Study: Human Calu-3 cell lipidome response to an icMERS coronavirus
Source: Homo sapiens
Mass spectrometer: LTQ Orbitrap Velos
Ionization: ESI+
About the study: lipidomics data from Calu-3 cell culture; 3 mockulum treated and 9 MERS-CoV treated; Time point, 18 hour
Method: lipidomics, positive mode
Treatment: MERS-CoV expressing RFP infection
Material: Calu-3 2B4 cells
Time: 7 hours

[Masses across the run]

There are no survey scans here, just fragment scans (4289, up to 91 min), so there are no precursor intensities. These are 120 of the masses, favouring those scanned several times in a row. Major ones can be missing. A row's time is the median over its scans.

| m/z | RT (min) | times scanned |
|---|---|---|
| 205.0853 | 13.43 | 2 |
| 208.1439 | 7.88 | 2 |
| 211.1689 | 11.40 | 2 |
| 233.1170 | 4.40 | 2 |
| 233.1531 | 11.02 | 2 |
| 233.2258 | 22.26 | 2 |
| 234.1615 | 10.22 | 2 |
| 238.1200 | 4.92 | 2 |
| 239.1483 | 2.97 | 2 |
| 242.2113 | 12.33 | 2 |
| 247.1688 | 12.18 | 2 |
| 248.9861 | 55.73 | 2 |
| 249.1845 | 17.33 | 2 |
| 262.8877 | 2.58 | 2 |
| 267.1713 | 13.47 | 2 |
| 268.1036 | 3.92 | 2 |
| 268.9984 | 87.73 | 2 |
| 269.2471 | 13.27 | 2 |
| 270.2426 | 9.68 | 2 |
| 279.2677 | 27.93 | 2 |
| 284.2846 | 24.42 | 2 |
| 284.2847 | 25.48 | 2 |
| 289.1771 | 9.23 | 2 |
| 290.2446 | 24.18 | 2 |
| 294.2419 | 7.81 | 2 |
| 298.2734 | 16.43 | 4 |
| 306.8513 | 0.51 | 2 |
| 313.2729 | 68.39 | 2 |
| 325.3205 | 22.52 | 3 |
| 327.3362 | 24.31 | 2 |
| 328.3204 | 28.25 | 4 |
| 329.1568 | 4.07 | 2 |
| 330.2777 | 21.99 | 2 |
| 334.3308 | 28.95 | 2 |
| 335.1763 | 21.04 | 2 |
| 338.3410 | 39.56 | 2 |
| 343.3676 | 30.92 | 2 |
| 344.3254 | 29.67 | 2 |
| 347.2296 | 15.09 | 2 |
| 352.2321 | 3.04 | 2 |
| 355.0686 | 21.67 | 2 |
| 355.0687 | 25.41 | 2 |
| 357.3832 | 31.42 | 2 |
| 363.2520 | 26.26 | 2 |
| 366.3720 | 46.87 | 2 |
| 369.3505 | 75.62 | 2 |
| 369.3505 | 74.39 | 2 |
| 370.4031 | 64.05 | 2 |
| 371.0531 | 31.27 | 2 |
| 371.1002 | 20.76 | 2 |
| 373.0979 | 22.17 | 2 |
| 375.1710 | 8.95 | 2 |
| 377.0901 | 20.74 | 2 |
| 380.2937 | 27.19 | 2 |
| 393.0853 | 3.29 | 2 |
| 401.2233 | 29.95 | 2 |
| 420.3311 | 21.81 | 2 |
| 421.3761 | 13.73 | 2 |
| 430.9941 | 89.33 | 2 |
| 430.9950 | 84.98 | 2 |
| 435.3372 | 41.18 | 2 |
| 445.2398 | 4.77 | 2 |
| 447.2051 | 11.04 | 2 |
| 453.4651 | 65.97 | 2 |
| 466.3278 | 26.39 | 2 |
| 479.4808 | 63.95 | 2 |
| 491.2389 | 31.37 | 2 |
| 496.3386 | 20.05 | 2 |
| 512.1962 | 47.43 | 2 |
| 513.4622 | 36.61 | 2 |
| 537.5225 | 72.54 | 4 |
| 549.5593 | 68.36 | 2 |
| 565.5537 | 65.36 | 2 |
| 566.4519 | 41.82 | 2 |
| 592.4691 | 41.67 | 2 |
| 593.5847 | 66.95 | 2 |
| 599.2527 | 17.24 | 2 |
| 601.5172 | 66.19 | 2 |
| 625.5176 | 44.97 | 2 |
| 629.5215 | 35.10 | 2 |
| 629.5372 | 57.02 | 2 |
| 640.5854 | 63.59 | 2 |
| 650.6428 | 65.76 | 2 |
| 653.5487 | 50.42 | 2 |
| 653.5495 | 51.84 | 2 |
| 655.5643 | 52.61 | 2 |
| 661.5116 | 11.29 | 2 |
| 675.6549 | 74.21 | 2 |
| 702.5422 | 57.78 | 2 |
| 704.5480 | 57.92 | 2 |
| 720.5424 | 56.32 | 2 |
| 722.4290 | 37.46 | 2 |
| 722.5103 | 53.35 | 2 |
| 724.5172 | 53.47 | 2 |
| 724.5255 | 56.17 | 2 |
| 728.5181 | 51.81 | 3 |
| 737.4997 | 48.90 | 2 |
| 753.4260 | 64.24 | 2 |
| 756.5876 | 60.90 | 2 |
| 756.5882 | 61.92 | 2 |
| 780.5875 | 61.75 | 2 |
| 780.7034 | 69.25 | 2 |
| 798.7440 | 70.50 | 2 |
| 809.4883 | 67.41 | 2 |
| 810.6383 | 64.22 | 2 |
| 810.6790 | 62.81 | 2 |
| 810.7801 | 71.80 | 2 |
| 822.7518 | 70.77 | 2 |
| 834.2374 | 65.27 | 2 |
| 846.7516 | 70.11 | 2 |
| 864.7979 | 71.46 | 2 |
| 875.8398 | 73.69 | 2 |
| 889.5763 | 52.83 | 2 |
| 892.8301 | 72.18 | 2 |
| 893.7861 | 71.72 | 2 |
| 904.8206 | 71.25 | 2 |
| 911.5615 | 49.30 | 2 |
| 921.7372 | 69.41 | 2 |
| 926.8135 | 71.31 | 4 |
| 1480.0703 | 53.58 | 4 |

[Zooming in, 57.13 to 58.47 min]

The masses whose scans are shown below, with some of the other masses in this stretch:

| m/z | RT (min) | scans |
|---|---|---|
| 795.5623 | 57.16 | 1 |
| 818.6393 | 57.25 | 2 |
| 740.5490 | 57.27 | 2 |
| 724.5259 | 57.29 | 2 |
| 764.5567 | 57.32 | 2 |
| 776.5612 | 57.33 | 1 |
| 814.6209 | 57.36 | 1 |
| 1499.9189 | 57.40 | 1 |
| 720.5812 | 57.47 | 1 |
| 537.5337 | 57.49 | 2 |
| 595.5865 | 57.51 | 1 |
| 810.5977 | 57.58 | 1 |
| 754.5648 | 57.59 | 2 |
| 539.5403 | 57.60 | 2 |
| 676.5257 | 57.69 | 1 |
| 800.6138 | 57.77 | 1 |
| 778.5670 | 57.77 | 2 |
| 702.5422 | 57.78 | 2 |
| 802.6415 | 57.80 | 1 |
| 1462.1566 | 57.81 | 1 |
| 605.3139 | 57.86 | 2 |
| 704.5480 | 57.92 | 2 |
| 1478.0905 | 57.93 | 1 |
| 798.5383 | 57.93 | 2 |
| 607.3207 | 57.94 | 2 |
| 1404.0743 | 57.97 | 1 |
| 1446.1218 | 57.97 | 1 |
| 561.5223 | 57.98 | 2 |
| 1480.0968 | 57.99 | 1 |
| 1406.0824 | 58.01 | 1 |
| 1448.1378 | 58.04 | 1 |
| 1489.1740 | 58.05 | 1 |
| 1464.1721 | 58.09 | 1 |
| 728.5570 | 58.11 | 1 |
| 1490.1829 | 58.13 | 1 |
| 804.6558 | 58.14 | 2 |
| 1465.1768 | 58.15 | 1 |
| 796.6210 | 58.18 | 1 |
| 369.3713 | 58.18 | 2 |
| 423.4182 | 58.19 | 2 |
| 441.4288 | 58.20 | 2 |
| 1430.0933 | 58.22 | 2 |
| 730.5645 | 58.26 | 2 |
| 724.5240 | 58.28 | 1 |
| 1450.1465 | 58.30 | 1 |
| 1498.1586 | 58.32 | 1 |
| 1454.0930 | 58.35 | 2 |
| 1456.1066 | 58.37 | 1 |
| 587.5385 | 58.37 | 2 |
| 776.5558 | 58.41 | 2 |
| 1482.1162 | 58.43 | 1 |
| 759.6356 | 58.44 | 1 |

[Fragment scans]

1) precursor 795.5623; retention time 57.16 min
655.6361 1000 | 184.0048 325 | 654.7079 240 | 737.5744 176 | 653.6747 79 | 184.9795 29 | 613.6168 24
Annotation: Ion formula probably C44H80N2O8P+. Much of the strong signal is not assigned to this ion.

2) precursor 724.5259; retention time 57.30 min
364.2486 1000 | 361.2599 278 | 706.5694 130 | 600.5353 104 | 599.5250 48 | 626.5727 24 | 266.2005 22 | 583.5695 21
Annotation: The ion is C41H75NO7P+. A better scan would help confirm this. Confidence 0.95.
Peak formulas, by exact mass:
- m/z 361.2599 C22H35NO3+•
- m/z 364.2486 C21H34NO4+
- m/z 600.5353 C39H70NO3+

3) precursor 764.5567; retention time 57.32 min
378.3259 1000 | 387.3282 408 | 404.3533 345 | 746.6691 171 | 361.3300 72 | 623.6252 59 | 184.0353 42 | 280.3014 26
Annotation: The ion is C44H79NO7P+. Confidence 0.98. Likely class: Glycerophospholipids. A better scan would help confirm this.
Peak formulas, by exact mass:
- m/z 361.3300 C21H45O4+
- m/z 404.3533 C26H46NO2+

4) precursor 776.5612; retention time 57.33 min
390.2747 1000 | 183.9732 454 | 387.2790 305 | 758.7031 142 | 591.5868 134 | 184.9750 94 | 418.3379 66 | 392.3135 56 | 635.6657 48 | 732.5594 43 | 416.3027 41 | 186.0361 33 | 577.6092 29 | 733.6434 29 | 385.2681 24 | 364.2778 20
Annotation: Ion formula probably C45H79NO7P+. A better scan would help confirm this. Confidence 0.59.
Peak formulas, by exact mass:
- m/z 390.2747 C20H41NO4P+
- m/z 392.3135 C24H42NO3+
- m/z 591.5868 C43H75+

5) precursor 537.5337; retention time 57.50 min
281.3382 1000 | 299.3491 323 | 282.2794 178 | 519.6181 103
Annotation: The ion is C34H69N2O2+. A better scan would help confirm this. Much of the strong signal is not assigned to this ion.

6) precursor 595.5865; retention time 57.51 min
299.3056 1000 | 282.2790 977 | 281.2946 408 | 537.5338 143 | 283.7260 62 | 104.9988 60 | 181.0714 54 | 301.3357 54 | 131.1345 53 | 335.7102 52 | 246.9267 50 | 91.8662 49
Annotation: Formula candidates: C36H75N4O2+ 0.31.

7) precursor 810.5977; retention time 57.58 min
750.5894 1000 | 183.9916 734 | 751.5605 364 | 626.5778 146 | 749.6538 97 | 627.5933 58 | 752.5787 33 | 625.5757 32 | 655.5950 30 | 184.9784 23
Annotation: Ion formula probably C46H85NO8P+. A better scan would help confirm this. Confidence 0.71.
Peak formulas, by exact mass:
- m/z 183.9916 C7H5O4P+•
- m/z 627.5933 C39H79O5+
- m/z 751.5605 C44H80O7P+

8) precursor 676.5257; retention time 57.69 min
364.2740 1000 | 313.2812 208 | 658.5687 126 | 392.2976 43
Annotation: The ion is C37H75NO7P+. A better scan would help confirm this. Confidence 0.97.

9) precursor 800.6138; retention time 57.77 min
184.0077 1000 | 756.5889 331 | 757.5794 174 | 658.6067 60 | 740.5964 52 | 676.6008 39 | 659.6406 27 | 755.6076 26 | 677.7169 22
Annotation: Ion formula probably C45H87NO8P+.

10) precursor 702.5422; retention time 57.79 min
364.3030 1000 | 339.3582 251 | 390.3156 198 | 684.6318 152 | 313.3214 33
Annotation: Ion formula probably C39H77NO7P+. A better scan would help confirm this.

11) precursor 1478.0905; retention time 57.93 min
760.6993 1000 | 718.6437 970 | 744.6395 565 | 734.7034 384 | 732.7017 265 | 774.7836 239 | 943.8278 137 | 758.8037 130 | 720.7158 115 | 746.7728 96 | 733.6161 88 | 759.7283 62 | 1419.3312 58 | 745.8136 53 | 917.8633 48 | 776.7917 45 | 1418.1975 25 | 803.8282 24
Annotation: The ion is C82H156N2NaO14P2+. Another ion of the same compound would help confirm this. Much of the strong signal is not assigned to this ion.

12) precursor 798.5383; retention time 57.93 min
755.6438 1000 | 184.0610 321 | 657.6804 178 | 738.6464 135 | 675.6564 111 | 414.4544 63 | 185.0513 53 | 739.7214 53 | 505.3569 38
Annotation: Ion formula probably C45H78NNaO7P+. A better scan would help confirm this. Much of the strong signal is not assigned to this ion.

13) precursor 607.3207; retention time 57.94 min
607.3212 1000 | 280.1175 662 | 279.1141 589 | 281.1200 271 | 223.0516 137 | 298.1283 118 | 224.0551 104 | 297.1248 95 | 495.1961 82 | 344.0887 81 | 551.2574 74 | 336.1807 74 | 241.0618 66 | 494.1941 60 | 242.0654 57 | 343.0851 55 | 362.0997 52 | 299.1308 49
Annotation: Ion formula probably C33H51O6P2+. What was isolated is the M+2 isotope of that ion.

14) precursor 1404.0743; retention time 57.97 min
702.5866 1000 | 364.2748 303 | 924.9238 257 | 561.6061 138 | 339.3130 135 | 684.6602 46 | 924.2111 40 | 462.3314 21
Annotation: Ion formula probably C78H153N2O14P2+. Another ion of the same compound would help confirm this. Much of the strong signal is not assigned to this ion.

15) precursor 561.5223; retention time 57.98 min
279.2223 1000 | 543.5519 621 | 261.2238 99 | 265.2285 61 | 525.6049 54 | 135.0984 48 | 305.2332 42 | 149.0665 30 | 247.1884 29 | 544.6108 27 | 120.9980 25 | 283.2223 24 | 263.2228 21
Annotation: Ion formula probably C37H69O3+. A better scan would help confirm this. Much of the strong signal is not assigned to this ion.

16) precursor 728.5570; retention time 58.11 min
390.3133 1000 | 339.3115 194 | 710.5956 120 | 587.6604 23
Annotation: Ion formula probably C41H79NO7P+. Confidence 0.74.

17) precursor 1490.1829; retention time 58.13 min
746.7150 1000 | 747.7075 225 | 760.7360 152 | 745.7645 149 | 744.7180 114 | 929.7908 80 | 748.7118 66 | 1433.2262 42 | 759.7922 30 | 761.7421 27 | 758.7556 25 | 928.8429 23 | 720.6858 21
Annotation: Ion formula probably C82H168N2NaO14P2+. Another ion of the same compound would help confirm this. Much of the strong signal is not assigned to this ion.

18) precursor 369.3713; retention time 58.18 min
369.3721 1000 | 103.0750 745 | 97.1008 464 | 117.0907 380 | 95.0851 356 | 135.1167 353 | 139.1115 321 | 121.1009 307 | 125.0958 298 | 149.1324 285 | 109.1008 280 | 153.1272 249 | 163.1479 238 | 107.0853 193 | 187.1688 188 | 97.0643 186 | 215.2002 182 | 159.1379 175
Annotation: Ion formula probably C24H49O2+. Confidence 0.89.
Peak formulas, by exact mass:
- m/z 95.0851 C7H11+
- m/z 97.0643 C6H9O+
- m/z 97.1008 C7H13+
- m/z 103.0750 C5H11O2+
- m/z 107.0853 C8H11+
- m/z 109.1008 C8H13+
- m/z 117.0907 C6H13O2+
- m/z 121.1009 C9H13+
- m/z 125.0958 C8H13O+
- m/z 135.1167 C10H15+
- m/z 139.1115 C9H15O+
- m/z 149.1324 C11H17+
- m/z 153.1272 C10H17O+
- m/z 159.1379 C9H19O2+
- m/z 163.1479 C12H19+
- m/z 187.1688 C11H23O2+
- m/z 215.2002 C13H27O2+
- m/z 369.3721 precursor

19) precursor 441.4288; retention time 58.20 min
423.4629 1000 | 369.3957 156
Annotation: Ion formula probably C28H57O3+. Another ion of the same compound would help confirm this. Much of the strong signal is not assigned to this ion.

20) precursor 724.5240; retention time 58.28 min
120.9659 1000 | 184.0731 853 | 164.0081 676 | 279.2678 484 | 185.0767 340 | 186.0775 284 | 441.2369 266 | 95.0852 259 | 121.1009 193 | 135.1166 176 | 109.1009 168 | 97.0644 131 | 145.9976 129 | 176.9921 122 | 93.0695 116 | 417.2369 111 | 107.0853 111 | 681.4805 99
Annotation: The ion is C39H76NNaO7P+. Confidence 0.96.
Peak formulas, by exact mass:
- m/z 93.0695 C7H9+
- m/z 95.0852 C7H11+
- m/z 97.0644 C6H9O+
- m/z 107.0853 C8H11+
- m/z 109.1009 C8H13+
- m/z 121.1009 C9H13+
- m/z 135.1166 C10H15+
- m/z 145.9976 C2H6NNaO3P+
- m/z 164.0081 C2H8NNaO4P+
- m/z 176.9921 C3H7NaO5P+
- m/z 279.2678 C19H35O+
- m/z 417.2369 C19H39NaO6P+
- m/z 441.2369 C21H39NaO6P+
- m/z 681.4805 C37H71NaO7P+

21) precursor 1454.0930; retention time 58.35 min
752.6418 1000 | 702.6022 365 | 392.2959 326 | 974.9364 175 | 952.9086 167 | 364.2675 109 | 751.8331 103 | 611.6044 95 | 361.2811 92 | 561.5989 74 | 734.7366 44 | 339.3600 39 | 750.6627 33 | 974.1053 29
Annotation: Ion formula probably C80H156N2NaO14P2+. Another ion of the same compound would help confirm this. Much of the strong signal is not assigned to this ion.

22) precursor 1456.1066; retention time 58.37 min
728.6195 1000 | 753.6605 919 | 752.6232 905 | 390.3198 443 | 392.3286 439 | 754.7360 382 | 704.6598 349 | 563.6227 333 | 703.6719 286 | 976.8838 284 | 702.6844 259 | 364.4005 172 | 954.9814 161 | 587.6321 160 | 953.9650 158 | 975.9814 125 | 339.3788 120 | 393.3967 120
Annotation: Ion formula probably C82H157N2O14P2+. Another ion of the same compound would help confirm this. Much of the strong signal is not assigned to this ion.

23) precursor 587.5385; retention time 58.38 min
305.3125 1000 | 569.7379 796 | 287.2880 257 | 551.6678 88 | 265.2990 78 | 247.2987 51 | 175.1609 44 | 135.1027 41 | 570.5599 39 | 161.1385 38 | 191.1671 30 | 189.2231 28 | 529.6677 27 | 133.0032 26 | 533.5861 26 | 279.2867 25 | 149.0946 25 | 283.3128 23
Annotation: Ion formula probably C39H71O3+. A better scan would help confirm this. Much of the strong signal is not assigned to this ion.

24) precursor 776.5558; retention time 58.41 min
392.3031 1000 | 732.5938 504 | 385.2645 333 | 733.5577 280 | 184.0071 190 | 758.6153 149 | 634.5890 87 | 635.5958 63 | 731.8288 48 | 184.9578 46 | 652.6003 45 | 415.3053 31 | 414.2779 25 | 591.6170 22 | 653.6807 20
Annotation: Ion formula probably C45H79NO7P+. Confidence 0.77. Likely class: Glycerophospholipids. A better scan would help confirm this.
Peak formulas, by exact mass:
- m/z 652.6003 C44H78NO2+

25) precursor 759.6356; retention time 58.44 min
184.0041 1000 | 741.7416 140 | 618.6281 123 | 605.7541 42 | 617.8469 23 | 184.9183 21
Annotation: Ion formula probably C43H88N2O6P+. A better scan would help confirm this.

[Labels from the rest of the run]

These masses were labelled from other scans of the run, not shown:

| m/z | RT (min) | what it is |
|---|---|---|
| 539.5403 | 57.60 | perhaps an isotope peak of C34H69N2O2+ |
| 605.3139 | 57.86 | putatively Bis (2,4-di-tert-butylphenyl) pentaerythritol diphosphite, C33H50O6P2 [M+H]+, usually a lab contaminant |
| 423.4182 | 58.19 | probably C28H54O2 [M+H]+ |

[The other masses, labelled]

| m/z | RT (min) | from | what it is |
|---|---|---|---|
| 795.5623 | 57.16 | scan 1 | tentatively C44H80N2O8P+ (the spectrum may be mixed) |
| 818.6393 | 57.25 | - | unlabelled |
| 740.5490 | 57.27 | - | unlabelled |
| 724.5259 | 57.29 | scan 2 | probably C41H75NO7P+ |
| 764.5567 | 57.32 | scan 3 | probably C44H79NO7P+ |
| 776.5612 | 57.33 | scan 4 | tentatively C45H79NO7P+ |
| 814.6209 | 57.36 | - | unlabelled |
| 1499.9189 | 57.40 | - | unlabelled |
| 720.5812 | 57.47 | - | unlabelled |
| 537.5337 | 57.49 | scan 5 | probably C34H69N2O2+ (the spectrum may be mixed) |
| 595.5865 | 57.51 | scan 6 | unlabelled |
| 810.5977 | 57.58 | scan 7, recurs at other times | tentatively C46H85NO8P+ (perhaps background, or a peak's tail) |
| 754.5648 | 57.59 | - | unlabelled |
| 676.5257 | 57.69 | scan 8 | probably C37H75NO7P+ |
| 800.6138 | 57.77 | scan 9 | tentatively C45H87NO8P+ |
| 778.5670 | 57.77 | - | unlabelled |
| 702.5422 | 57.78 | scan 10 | tentatively C39H77NO7P+ |
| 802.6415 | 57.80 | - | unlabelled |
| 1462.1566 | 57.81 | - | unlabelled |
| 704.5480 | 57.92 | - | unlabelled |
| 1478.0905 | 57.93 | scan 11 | probably C82H156N2NaO14P2+ (the spectrum may be mixed) |
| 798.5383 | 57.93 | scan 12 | tentatively C45H78NNaO7P+ (the spectrum may be mixed) |
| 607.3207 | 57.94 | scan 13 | perhaps an isotope peak of C33H51O6P2+ |
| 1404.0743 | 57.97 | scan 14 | tentatively C78H153N2O14P2+ (the spectrum may be mixed) |
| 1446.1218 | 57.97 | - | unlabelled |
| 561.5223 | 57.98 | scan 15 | tentatively C37H69O3+ (the spectrum may be mixed) |
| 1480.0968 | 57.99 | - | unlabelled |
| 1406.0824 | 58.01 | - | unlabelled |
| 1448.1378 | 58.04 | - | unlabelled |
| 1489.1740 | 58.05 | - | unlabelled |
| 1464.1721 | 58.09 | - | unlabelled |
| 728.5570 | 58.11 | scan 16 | tentatively C41H79NO7P+ |
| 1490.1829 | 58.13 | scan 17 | tentatively C82H168N2NaO14P2+ (the spectrum may be mixed) |
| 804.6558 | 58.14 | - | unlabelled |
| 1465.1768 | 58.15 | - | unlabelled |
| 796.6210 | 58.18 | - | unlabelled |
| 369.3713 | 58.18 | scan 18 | tentatively C24H49O2+ |
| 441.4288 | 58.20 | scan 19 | tentatively C28H57O3+ (the spectrum may be mixed) |
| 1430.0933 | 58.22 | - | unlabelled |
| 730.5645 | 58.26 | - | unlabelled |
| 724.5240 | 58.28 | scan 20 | C39H76NNaO7P+ |
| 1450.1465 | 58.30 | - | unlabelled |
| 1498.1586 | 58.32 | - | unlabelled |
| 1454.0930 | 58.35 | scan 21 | tentatively C80H156N2NaO14P2+ (the spectrum may be mixed) |
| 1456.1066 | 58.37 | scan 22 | tentatively C82H157N2O14P2+ (the spectrum may be mixed) |
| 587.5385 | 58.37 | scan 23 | tentatively C39H71O3+ (the spectrum may be mixed) |
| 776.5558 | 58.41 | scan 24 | tentatively C45H79NO7P+ |
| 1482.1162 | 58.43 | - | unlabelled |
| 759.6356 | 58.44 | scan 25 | tentatively C43H88N2O6P+ |